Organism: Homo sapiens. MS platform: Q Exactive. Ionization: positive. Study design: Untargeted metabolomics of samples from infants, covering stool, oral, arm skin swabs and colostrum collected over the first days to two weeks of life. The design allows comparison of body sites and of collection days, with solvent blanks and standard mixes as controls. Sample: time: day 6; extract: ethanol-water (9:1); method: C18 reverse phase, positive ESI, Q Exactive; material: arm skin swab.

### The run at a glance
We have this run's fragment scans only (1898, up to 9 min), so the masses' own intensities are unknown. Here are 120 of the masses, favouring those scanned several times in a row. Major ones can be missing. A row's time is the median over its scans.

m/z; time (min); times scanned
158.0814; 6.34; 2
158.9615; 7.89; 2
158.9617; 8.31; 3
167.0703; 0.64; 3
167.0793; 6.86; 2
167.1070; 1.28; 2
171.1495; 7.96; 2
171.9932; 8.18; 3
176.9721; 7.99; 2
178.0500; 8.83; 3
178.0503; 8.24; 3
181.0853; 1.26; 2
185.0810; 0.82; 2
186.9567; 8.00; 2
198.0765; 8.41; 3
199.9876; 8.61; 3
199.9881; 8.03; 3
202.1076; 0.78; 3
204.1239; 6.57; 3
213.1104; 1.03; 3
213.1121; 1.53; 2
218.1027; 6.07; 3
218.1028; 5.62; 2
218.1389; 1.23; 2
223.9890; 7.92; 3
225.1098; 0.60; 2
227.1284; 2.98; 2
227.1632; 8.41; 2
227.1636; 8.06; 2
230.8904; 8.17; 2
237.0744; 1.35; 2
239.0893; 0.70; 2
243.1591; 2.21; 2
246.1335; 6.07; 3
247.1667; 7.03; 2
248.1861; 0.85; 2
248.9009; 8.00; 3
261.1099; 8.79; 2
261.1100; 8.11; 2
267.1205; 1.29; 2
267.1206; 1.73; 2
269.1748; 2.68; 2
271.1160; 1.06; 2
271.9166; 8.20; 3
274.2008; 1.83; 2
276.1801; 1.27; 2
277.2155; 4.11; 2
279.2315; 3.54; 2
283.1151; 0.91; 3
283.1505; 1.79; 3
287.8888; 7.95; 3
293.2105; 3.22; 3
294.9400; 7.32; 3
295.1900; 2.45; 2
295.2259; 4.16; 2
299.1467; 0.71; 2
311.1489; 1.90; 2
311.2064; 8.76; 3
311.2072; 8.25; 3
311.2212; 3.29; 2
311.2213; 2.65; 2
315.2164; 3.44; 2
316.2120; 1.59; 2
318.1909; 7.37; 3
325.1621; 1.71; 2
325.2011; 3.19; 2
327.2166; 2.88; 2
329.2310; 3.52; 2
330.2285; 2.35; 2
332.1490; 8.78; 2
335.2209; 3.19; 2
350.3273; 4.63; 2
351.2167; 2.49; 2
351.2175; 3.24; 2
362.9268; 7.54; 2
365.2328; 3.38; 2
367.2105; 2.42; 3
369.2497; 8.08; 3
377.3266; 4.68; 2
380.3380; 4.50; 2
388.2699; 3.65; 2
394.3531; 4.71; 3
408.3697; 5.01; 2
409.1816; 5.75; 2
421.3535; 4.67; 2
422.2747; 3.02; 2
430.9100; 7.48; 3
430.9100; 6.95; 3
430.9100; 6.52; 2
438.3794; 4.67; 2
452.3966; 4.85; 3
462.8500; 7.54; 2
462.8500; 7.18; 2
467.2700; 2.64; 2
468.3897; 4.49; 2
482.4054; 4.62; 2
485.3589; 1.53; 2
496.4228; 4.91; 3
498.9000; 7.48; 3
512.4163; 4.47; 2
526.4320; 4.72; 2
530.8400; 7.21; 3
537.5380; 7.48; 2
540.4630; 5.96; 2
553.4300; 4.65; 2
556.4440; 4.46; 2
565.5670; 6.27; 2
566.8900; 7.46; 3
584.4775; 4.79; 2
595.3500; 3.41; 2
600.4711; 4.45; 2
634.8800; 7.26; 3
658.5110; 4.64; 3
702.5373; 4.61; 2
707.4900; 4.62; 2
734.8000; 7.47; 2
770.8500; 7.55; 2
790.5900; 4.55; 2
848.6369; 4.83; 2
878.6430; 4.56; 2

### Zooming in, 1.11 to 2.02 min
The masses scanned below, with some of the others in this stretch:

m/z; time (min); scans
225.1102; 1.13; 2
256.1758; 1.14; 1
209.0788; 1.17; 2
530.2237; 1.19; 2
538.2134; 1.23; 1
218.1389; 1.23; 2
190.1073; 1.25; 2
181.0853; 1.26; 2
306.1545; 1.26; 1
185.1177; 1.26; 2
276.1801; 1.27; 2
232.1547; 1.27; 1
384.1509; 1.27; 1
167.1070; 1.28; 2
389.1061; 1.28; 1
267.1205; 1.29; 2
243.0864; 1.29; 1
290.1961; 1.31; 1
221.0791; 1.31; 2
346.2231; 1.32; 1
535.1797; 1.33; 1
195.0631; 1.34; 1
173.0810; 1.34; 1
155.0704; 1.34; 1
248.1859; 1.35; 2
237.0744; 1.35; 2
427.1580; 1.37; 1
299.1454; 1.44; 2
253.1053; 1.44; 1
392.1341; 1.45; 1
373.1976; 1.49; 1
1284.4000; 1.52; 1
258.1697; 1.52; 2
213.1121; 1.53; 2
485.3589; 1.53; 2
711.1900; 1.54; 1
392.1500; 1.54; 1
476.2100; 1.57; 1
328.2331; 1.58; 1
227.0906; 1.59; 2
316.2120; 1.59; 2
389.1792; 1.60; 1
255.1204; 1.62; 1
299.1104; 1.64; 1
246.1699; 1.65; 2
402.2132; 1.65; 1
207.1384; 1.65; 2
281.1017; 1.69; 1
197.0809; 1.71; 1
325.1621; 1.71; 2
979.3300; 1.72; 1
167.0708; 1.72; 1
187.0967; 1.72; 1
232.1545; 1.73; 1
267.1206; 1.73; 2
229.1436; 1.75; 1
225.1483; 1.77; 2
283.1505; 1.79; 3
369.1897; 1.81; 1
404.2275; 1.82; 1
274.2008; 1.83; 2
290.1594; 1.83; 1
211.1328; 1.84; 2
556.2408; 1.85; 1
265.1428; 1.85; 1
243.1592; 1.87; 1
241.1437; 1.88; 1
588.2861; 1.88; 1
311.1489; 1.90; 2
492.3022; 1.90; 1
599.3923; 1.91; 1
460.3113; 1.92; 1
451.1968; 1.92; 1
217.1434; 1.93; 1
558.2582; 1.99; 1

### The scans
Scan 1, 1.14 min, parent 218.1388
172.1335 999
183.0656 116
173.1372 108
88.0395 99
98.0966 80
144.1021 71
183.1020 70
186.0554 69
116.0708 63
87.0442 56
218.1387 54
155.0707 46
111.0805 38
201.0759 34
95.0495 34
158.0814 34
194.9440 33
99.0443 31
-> The ion is C10H20NO4+. (p = 1.00). Likely class: Carboxylic acids and derivatives.
Peak assignments:
87.0442: C4H7O2+
88.0395: C3H6NO2+
98.0966: C6H12N+
116.0708: C5H10NO2+
144.1021: C7H14NO2+ loss of C3H6O2
155.0707: C8H11O3+
172.1335: C9H18NO2+ loss of CH2O2
183.1020: C10H15O3+ loss of H2O + NH3
218.1387: C10H20NO4+ precursor

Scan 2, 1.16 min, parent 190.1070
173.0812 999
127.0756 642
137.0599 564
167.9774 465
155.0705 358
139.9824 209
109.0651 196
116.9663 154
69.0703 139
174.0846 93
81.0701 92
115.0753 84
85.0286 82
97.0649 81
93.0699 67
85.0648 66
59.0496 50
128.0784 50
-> C8H16NO4+; most likely C8H12O4 as [M+NH4]+. No structure assigned. (p = 0.97).
Peak assignments:
59.0496: C3H7O+
69.0703: C5H9+
81.0701: C6H9+
85.0286: C4H5O2+
85.0648: C5H9O+
93.0699: C7H9+
97.0649: C6H9O+ loss of C2H7NO3
109.0651: C7H9O+
115.0753: C6H11O2+ loss of C2H5NO2
127.0756: C7H11O2+ loss of CH5NO2
137.0599: C8H9O2+ loss of 2 H2O + NH3
155.0705: C8H11O3+ loss of H2O + NH3
173.0812: C8H13O4+ loss of NH3

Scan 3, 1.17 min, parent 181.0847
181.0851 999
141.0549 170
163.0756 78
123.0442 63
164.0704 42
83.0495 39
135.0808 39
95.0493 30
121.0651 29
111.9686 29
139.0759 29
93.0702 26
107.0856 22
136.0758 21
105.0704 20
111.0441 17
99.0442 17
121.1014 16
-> The ion is C10H13O3+. (p = 0.91).
Peak assignments:
83.0495: C5H7O+ loss of C5H6O2
93.0702: C7H9+ loss of C3H4O3
95.0493: C6H7O+ loss of C4H6O2
99.0442: C5H7O2+ loss of C5H6O
105.0704: C8H9+ loss of C2H4O3
107.0856: C8H11+ loss of C2H2O3
111.0441: C6H7O2+ loss of C4H6O
121.0651: C8H9O+ loss of C2H4O2
123.0442: C7H7O2+ loss of C3H6O
135.0808: C9H11O+ loss of CH2O2
139.0759: C8H11O2+ loss of C2H2O
141.0549: C7H9O3+ loss of C3H4
163.0756: C10H11O2+ loss of H2O
181.0851: C10H13O3+ precursor

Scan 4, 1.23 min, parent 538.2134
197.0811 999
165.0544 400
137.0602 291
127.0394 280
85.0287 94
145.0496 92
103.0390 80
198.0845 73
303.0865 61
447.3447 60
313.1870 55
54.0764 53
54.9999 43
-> C22H36NO14+; most likely C22H32O14 as [M+NH4]+. No structure assigned. (p = 0.99).
Peak assignments:
85.0287: C4H5O2+
103.0390: C4H7O3+
127.0394: C6H7O3+
137.0602: C8H9O2+
145.0496: C6H9O4+
165.0544: C9H9O3+
197.0811: C10H13O4+
313.1870: C13H29O8+

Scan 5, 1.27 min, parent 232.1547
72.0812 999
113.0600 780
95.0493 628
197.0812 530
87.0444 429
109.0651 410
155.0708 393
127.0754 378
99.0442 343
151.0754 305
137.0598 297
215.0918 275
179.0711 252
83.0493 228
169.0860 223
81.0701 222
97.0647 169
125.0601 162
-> The ion is C11H22NO4+. (p = 0.98).
Peak assignments:
81.0701: C6H9+
83.0493: C5H7O+
87.0444: C4H7O2+
95.0493: C6H7O+
97.0647: C6H9O+
99.0442: C5H7O2+
109.0651: C7H9O+
113.0600: C6H9O2+
125.0601: C7H9O2+
127.0754: C7H11O2+
137.0598: C8H9O2+
151.0754: C9H11O2+
155.0708: C8H11O3+
169.0860: C9H13O3+

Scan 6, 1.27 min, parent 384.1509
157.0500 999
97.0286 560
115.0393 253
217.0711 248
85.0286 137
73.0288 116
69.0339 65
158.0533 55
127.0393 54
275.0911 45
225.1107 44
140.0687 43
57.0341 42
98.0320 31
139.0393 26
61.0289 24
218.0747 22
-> C14H26NO11+; most likely C14H22O11 as [M+NH4]+. No structure assigned. (p = 0.99). Likely class: Organooxygen compounds.
Peak assignments:
57.0341: C3H5O+
69.0339: C4H5O+
73.0288: C3H5O2+
85.0286: C4H5O2+
97.0286: C5H5O2+
115.0393: C5H7O3+
127.0393: C6H7O3+
157.0500: C7H9O4+
217.0711: C9H13O6+

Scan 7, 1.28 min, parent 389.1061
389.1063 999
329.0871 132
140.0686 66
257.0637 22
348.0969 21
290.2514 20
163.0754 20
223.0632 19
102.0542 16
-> Comes out with scan 6, and together they fit one molecule, C14H22O11, as [M+NH4]+ there and [M+Na]+ here. The ion is then C14H22NaO11+.
Peak assignments:
163.0754: C10H11O2+
257.0637: C9H14NaO7+
329.0871: C14H17O9+
389.1063: C14H22NaO11+ precursor

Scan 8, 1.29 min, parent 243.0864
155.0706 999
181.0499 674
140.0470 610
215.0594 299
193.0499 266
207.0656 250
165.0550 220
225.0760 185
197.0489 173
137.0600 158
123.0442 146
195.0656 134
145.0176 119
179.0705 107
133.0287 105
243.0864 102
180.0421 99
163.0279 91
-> C11H15O6+; most likely C11H14O6 as [M+H]+. No structure assigned. (p = 0.99). Likely class: Organooxygen compounds.
Peak assignments:
123.0442: C7H7O2+
133.0287: C8H5O2+
137.0600: C8H9O2+
140.0470: C7H8O3+•
155.0706: C8H11O3+ loss of C3H4O3
165.0550: C9H9O3+ loss of C2H6O3
179.0705: C10H11O3+ loss of CH2O2 + H2O
181.0499: C9H9O4+ loss of C2H6O2
193.0499: C10H9O4+
195.0656: C10H11O4+ loss of CH4O2
207.0656: C11H11O4+ loss of 2 H2O
225.0760: C11H13O5+ loss of H2O
243.0864: C11H15O6+ precursor
Ranked candidates for C11H14O6 [M+H]+:
2,3-dihydroxy-1-(4-hydroxy-3,5-dimethoxyphenyl)propan-1-one, COc1cc(C(=O)C(O)CO)cc(OC)c1O: 0.48
methyl 2-hydroxy-2-(4-hydroxy-3,5-dimethoxyphenyl)acetate, COC(=O)C(O)c1cc(OC)c(O)c(OC)c1: 0.04
not listed: 0.48

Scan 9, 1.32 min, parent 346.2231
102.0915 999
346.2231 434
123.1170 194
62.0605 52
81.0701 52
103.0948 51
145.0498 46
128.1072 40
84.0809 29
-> C17H32NO6+; most likely C17H31NO6 as [M+H]+. No structure assigned. (p = 0.99).
Peak assignments:
62.0605: C2H8NO+
81.0701: C6H9+
102.0915: C5H12NO+
123.1170: C9H15+
128.1072: C7H14NO+
145.0498: C6H9O4+
346.2231: C17H32NO6+ precursor
Ranked candidates for C17H31NO6 [M+H]+:
CC1(C)CC(OC(=O)CCC(=O)OCCO)CC(C)(C)N1CCO (in silico): 0.16
CC1(C)CC(OCCOC(=O)CCC(=O)O)CC(C)(C)N1CCO (in silico): 0.05
not listed: 0.79

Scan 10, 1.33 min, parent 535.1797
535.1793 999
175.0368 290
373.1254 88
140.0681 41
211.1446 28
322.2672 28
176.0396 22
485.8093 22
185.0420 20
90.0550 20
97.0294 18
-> The ion is C24H32NaO12+. (p = 0.91).
Peak assignments:
97.0294: C5H5O2+
175.0368: C8H8NaO3+
185.0420: C6H10NaO5+
373.1254: C18H22NaO7+
535.1793: C24H32NaO12+ precursor

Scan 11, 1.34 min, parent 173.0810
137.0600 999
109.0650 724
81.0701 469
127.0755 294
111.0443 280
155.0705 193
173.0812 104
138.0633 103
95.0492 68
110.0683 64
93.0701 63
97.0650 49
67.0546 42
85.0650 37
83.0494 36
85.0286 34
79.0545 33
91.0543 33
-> The ion is C8H13O4+. (p = 1.00).
Peak assignments:
67.0546: C5H7+
81.0701: C6H9+ loss of C2H4O4
93.0701: C7H9+ loss of CH4O4
95.0492: C6H7O+ loss of C2H6O3
97.0650: C6H9O+ loss of C2H4O3
109.0650: C7H9O+ loss of CH2O2 + H2O
111.0443: C6H7O2+ loss of C2H6O2
127.0755: C7H11O2+ loss of CH2O2
137.0600: C8H9O2+ loss of 2 H2O
155.0705: C8H11O3+ loss of H2O
173.0812: C8H13O4+ precursor

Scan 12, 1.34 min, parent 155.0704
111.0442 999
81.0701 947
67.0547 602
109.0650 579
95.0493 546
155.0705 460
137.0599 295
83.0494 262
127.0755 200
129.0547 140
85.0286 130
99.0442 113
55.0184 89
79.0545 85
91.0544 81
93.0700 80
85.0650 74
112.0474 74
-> Level 3: related to the [M+H-H2O]+ ion of Monomethyl glutaric acid, COC(=O)CCCC(=O)O, with +C2H2 (+26.0157 Da). That gives C8H11O3+. The link is tentative.
Peak assignments:
55.0184: C3H3O+
67.0547: C5H7+ loss of C3H4O3
79.0545: C6H7+ loss of C2H4O3
81.0701: C6H9+ loss of C2H2O3
83.0494: C5H7O+ loss of C3H4O2
85.0286: C4H5O2+ loss of C4H6O
91.0544: C7H7+ loss of CH2O2 + H2O
93.0700: C7H9+ loss of CH2O3
95.0493: C6H7O+ loss of C2H4O2
99.0442: C5H7O2+ loss of C3H4O
109.0650: C7H9O+ loss of CH2O2
111.0442: C6H7O2+ loss of C2H4O
129.0547: C6H9O3+ loss of C2H2
137.0599: C8H9O2+ loss of H2O
155.0705: C8H11O3+ precursor

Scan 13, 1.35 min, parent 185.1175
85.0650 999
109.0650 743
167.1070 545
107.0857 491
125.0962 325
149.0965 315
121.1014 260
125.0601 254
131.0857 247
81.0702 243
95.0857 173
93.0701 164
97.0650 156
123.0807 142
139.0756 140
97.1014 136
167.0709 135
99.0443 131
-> The ion is C10H17O3+. (p = 0.99).
Peak assignments:
81.0702: C6H9+
85.0650: C5H9O+
93.0701: C7H9+ loss of C3H8O3
95.0857: C7H11+ loss of C3H6O3
97.0650: C6H9O+ loss of C4H8O2
97.1014: C7H13+ loss of C3H4O3
99.0443: C5H7O2+ loss of C5H10O
107.0857: C8H11+ loss of C2H6O3
109.0650: C7H9O+ loss of C3H8O2
121.1014: C9H13+ loss of CH2O2 + H2O
123.0807: C8H11O+ loss of C2H6O2
125.0601: C7H9O2+ loss of C3H8O
125.0962: C8H13O+ loss of C2H4O2
131.0857: C10H11+ loss of 3 H2O
139.0756: C8H11O2+ loss of C2H6O
149.0965: C10H13O+ loss of 2 H2O
167.1070: C10H15O2+ loss of H2O

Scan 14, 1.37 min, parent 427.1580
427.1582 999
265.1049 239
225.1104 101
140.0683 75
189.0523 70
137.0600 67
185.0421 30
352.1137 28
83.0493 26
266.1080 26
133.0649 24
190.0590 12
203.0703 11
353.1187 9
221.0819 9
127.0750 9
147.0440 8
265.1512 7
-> C18H28NaO10+; most likely C18H28O10 as [M+Na]+. No structure assigned. (p = 0.95).
Peak assignments:
83.0493: C5H7O+
133.0649: C9H9O+
137.0600: C8H9O2+
185.0421: C6H10NaO5+
189.0523: C9H10NaO3+
203.0703: C12H11O3+
225.1104: C10H18NaO4+
265.1049: C12H18NaO5+
427.1582: C18H28NaO10+ precursor

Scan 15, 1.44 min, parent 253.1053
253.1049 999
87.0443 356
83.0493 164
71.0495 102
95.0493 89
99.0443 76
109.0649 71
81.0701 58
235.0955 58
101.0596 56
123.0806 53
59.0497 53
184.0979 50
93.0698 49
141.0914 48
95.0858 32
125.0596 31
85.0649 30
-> C11H18NaO5+; most likely C11H18O5 as [M+Na]+. No structure assigned. (p = 0.96).
Peak assignments:
59.0497: C3H7O+
71.0495: C4H7O+
81.0701: C6H9+
83.0493: C5H7O+
85.0649: C5H9O+
87.0443: C4H7O2+
93.0698: C7H9+
95.0493: C6H7O+
95.0858: C7H11+
99.0443: C5H7O2+
101.0596: C5H9O2+
109.0649: C7H9O+
123.0806: C8H11O+
125.0596: C7H9O2+
141.0914: C8H13O2+
235.0955: C11H16NaO4+ loss of H2O
253.1049: C11H18NaO5+ precursor

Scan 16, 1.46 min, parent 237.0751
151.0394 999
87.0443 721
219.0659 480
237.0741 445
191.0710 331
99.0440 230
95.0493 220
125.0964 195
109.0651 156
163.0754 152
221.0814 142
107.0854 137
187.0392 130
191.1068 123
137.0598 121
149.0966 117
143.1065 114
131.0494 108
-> C12H13O5+; most likely C12H12O5 as [M+H]+. No structure assigned. (p = 0.71).
Peak assignments:
87.0443: C4H7O2+
95.0493: C6H7O+
99.0440: C5H7O2+
107.0854: C8H11+
109.0651: C7H9O+
131.0494: C9H7O+
137.0598: C8H9O2+
149.0966: C10H13O+ loss of C2O4
151.0394: C8H7O3+ loss of C4H6O2
163.0754: C10H11O2+ loss of C2H2O3
187.0392: C11H7O3+
191.0710: C11H11O3+ loss of CH2O2
219.0659: C12H11O4+ loss of H2O
237.0741: C12H13O5+ precursor

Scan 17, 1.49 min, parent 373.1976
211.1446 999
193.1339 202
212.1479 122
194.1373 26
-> Tentative composition C17H29N2O7+. (p = 0.61).
Peak assignments:
193.1339: C11H17N2O+
211.1446: C11H19N2O2+

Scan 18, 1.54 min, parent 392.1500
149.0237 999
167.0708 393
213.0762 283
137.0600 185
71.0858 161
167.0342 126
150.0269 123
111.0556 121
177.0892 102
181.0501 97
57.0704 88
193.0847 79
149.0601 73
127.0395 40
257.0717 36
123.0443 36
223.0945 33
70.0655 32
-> Tentative composition C23H22NO5+. (p = 0.60).
Peak assignments:
57.0704: C4H9+
71.0858: C5H11+
137.0600: C8H9O2+
149.0237: C8H5O3+
149.0601: C9H9O2+
167.0342: C8H7O4+
167.0708: C9H11O3+
181.0501: C9H9O4+
213.0762: C10H13O5+

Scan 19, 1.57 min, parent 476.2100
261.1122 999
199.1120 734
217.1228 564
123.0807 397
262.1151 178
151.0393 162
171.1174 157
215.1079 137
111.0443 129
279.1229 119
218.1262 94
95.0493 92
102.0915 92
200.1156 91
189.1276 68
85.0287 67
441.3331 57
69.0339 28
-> C21H34NO11+; most likely C21H30O11 as [M+NH4]+. No structure assigned. (p = 0.97).
Peak assignments:
85.0287: C4H5O2+
95.0493: C6H7O+
111.0443: C6H7O2+
123.0807: C8H11O+
151.0393: C8H7O3+
171.1174: C13H15+
189.1276: C13H17O+
199.1120: C14H15O+
215.1079: C14H15O2+
217.1228: C14H17O2+
261.1122: C15H17O4+
279.1229: C15H19O5+
Ranked candidates for C21H30O11 [M+NH4]+:
CC(C=CC1(O)C2(C)CC(OC3OC(CO)C(O)C(O)C3O)CC1(C)C(=O)O2)=CC(=O)O: 0.15
CC(C=CC1(O)C2(C)CC(OCC3OC(O)C(O)C(O)C3O)CC1(C)C(=O)O2)=CC(=O)O: 0.10
CC1C(OC2OC(CO)C(O)C(O)C2O)CCC2(C)C(O)c3ccoc3C(O)(C(=O)O)C12: 0.06
not listed: 0.69

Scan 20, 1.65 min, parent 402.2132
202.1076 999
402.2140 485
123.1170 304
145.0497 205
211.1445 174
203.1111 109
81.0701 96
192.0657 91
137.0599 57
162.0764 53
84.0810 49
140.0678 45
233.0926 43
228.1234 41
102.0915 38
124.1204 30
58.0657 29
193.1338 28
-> C19H32NO8+; most likely C19H31NO8 as [M+H]+. No structure assigned. (p = 0.96). Likely class: Carboxylic acids and derivatives.
Peak assignments:
81.0701: C6H9+
84.0810: C5H10N+
123.1170: C9H15+
137.0599: C8H9O2+
145.0497: C6H9O4+
162.0764: C6H12NO4+
192.0657: C10H10NO3+
202.1076: C9H16NO4+
228.1234: C11H18NO4+
402.2140: C19H32NO8+ precursor
Ranked candidates for C19H31NO8 [M+H]+:
CC1(C)CC(OC(=O)CCC(=O)O)CC(C)(C)N1CCOC(=O)CCC(=O)O (in silico): 0.22
not listed: 0.78

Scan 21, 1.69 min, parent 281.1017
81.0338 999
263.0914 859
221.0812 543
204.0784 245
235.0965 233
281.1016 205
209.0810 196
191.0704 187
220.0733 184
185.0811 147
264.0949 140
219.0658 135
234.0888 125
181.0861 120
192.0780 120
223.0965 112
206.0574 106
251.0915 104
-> The ion is C14H17O6+. (p = 0.99).
Peak assignments:
81.0338: C5H5O+
181.0861: C10H13O3+
185.0811: C9H13O4+ loss of C5H4O2
191.0704: C11H11O3+ loss of C3H6O3
192.0780: C11H12O3+•
204.0784: C12H12O3+•
206.0574: C11H10O4+•
209.0810: C11H13O4+ loss of C3H4O2
219.0658: C12H11O4+ loss of C2H6O2
220.0733: C12H12O4+•
221.0812: C12H13O4+ loss of C2H4O2
223.0965: C12H15O4+ loss of C2H2O2
234.0888: C13H14O4+•
235.0965: C13H15O4+ loss of CH2O2
251.0915: C13H15O5+ loss of CH2O
263.0914: C14H15O5+ loss of H2O
281.1016: C14H17O6+ precursor

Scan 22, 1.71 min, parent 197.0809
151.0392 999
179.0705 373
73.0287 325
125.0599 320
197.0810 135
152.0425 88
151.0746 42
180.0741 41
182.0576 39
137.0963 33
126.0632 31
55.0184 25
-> The ion is C10H13O4+. (p = 1.00). Likely class: Organooxygen compounds.
Peak assignments:
73.0287: C3H5O2+
125.0599: C7H9O2+ loss of C3H4O2
151.0392: C8H7O3+ loss of C2H6O
151.0746: C9H11O2+ loss of CH2O2
179.0705: C10H11O3+ loss of H2O
197.0810: C10H13O4+ precursor

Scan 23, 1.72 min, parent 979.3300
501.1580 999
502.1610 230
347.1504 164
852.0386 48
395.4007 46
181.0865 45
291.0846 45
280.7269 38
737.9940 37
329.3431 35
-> [2M+Na]+ of C20H30O13; a weak lead is Kelampayoside A, COc1cc(OC2OC(COC3OCC(O)(CO)C3O)C(O)C(O)C2O)cc(OC)c1OC or something close to it. This ion alone may not settle the call. (p = 0.55).
Peak assignments:
181.0865: C10H13O3+
291.0846: C13H16NaO6+
347.1504: C19H23O6+

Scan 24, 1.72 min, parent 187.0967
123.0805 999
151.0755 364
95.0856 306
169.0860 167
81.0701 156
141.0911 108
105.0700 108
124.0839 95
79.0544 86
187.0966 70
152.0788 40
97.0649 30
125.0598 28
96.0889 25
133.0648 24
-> The ion is C9H15O4+. (p = 1.00).
Peak assignments:
79.0544: C6H7+
81.0701: C6H9+
95.0856: C7H11+ loss of C2H4O4
105.0700: C8H9+
123.0805: C8H11O+ loss of CH2O2 + H2O
141.0911: C8H13O2+ loss of CH2O2
151.0755: C9H11O2+ loss of 2 H2O
169.0860: C9H13O3+ loss of H2O
187.0966: C9H15O4+ precursor

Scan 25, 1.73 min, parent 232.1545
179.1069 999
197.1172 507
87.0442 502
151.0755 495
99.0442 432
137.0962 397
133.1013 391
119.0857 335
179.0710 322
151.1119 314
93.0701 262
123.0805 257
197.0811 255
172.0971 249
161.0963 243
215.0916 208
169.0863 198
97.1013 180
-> The ion is C11H22NO4+. (p = 1.00).
Peak assignments:
87.0442: C4H7O2+
93.0701: C7H9+
97.1013: C7H13+
99.0442: C5H7O2+
119.0857: C9H11+
123.0805: C8H11O+
133.1013: C10H13+
137.0962: C9H13O+
151.0755: C9H11O2+
151.1119: C10H15O+
161.0963: C11H13O+
169.0863: C9H13O3+
172.0971: C8H14NO3+ loss of C3H8O
179.1069: C11H15O2+ loss of 2 H2O + NH3
197.1172: C11H17O3+ loss of H2O + NH3

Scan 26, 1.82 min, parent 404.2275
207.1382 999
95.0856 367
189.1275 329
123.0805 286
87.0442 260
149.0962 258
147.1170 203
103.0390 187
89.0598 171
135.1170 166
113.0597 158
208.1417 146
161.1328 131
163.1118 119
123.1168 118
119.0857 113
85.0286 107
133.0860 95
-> C19H34NO8+; most likely C19H30O8 as [M+NH4]+. No structure assigned. (p = 0.95).
Peak assignments:
85.0286: C4H5O2+
87.0442: C4H7O2+
89.0598: C4H9O2+
95.0856: C7H11+
103.0390: C4H7O3+
113.0597: C6H9O2+
119.0857: C9H11+
123.0805: C8H11O+
123.1168: C9H15+
133.0860: C6H13O3+
135.1170: C10H15+
147.1170: C11H15+
149.0962: C10H13O+
161.1328: C12H17+
163.1118: C11H15O+
189.1275: C13H17O+
207.1382: C13H19O2+

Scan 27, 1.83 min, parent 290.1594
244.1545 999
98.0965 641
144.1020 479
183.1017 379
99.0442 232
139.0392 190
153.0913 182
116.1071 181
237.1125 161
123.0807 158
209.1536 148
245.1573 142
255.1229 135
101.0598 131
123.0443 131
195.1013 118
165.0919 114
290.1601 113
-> C13H24NO6+; most likely C13H23NO6 as [M+H]+. No structure assigned. (p = 0.92).
Peak assignments:
98.0965: C6H12N+
99.0442: C5H7O2+
101.0598: C5H9O2+
116.1071: C6H14NO+
123.0443: C7H7O2+
123.0807: C8H11O+
139.0392: C7H7O3+
144.1020: C7H14NO2+
153.0913: C9H13O2+
165.0919: C10H13O2+
183.1017: C10H15O3+
195.1013: C11H15O3+
237.1125: C13H17O4+ loss of 2 H2O + NH3
244.1545: C12H22NO4+ loss of CH2O2
255.1229: C13H19O5+ loss of H2O + NH3
290.1601: C13H24NO6+ precursor

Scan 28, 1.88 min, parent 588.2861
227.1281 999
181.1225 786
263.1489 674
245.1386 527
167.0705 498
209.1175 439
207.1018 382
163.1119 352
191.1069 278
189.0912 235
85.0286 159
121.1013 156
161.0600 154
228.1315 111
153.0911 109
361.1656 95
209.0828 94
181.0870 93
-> The ion is C24H46NO15+. (p = 0.93).
Peak assignments:
85.0286: C4H5O2+
121.1013: C9H13+
153.0911: C9H13O2+
161.0600: C10H9O2+
163.1119: C11H15O+
167.0705: C9H11O3+
181.0870: C10H13O3+
181.1225: C11H17O2+
189.0912: C12H13O2+
191.1069: C12H15O2+
207.1018: C12H15O3+
209.1175: C12H17O3+
227.1281: C12H19O4+
245.1386: C12H21O5+
263.1489: C12H23O6+

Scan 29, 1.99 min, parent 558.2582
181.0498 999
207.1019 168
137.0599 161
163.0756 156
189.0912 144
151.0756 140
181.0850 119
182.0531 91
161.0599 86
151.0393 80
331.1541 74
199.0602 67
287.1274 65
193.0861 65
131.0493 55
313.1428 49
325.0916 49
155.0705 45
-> C26H40NO12+; most likely C26H36O12 as [M+NH4]+. No structure assigned. (p = 0.96).
Peak assignments:
131.0493: C9H7O+
137.0599: C8H9O2+
151.0393: C8H7O3+
151.0756: C9H11O2+
155.0705: C8H11O3+
161.0599: C10H9O2+
163.0756: C10H11O2+
181.0498: C9H9O4+
181.0850: C10H13O3+
189.0912: C12H13O2+
193.0861: C11H13O3+
199.0602: C9H11O5+
207.1019: C12H15O3+
287.1274: C17H19O4+
325.0916: C15H17O8+
331.1541: C19H23O5+

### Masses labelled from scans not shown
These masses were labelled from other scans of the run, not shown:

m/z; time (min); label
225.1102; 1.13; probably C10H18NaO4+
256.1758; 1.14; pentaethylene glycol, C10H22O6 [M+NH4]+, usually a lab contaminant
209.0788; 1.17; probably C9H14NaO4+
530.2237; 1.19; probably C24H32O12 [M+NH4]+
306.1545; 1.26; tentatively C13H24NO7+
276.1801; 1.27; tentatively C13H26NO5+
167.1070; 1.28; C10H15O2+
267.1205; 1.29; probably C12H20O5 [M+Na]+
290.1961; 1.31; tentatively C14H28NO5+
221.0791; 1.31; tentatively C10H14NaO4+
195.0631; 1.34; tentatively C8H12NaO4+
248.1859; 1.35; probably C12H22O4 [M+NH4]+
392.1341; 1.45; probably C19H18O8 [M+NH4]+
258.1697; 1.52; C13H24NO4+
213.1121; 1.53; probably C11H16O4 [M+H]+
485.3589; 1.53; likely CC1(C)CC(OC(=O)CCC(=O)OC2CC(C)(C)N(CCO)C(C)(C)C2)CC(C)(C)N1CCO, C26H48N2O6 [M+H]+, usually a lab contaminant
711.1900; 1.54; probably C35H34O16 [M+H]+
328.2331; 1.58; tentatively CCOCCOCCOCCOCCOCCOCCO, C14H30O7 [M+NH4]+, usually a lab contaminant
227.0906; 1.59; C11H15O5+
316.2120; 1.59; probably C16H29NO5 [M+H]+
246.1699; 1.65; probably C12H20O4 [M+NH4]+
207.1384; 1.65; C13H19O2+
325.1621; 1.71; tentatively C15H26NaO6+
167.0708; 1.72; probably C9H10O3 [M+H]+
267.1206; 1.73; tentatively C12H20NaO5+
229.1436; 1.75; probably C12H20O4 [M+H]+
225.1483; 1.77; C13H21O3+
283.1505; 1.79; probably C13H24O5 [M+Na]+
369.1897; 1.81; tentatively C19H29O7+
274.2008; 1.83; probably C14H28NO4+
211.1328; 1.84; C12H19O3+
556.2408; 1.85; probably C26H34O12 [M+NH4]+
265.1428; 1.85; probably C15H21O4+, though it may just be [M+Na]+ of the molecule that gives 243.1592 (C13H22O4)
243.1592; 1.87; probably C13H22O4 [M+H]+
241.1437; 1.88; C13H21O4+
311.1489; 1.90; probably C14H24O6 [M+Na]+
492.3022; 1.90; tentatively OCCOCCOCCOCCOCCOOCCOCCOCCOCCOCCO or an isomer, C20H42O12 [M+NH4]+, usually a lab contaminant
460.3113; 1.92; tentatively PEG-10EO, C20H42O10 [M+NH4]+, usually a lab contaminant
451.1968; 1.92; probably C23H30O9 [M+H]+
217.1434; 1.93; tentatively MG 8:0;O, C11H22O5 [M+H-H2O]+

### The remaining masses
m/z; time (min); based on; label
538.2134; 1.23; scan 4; probably C22H32O14 [M+NH4]+
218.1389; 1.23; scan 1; C10H20NO4+
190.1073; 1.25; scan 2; probably C8H12O4 [M+NH4]+
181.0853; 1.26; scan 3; C10H13O3+
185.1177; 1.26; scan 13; C10H17O3+
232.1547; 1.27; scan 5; C11H22NO4+
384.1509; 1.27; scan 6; probably C14H22O11 [M+NH4]+
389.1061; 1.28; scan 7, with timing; probably [M+Na]+ of the molecule that gives 384.1509 (C14H22O11)
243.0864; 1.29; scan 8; probably C11H14O6 [M+H]+
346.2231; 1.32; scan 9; probably C17H31NO6 [M+H]+
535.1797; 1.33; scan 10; C24H32NaO12+
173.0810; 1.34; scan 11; C8H13O4+
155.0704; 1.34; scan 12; C8H11O3+
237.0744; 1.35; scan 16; probably C12H12O5 [M+H]+
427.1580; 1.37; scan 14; probably C18H28O10 [M+Na]+
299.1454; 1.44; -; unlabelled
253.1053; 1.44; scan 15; probably C11H18O5 [M+Na]+
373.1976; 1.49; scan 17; tentatively C17H29N2O7+
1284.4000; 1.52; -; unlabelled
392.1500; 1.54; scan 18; tentatively C23H22NO5+
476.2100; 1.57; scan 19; probably C21H30O11 [M+NH4]+
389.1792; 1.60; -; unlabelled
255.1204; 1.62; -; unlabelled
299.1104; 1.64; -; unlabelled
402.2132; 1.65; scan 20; probably C19H31NO8 [M+H]+
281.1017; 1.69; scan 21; C14H17O6+
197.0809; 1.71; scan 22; C10H13O4+
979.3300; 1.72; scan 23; tentatively Kelampayoside A or an isomer, C20H30O13 [2M+Na]+
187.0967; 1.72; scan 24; C9H15O4+
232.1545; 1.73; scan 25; C11H22NO4+
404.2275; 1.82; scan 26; probably C19H30O8 [M+NH4]+
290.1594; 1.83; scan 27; probably C13H23NO6 [M+H]+
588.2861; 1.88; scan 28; C24H46NO15+
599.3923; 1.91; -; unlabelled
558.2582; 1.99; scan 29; probably C26H36O12 [M+NH4]+

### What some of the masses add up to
- At 1.27 min, 2 masses probably come from one molecule, C14H22O11: 384.1509 [M+NH4]+ and 389.1061 [M+Na]+.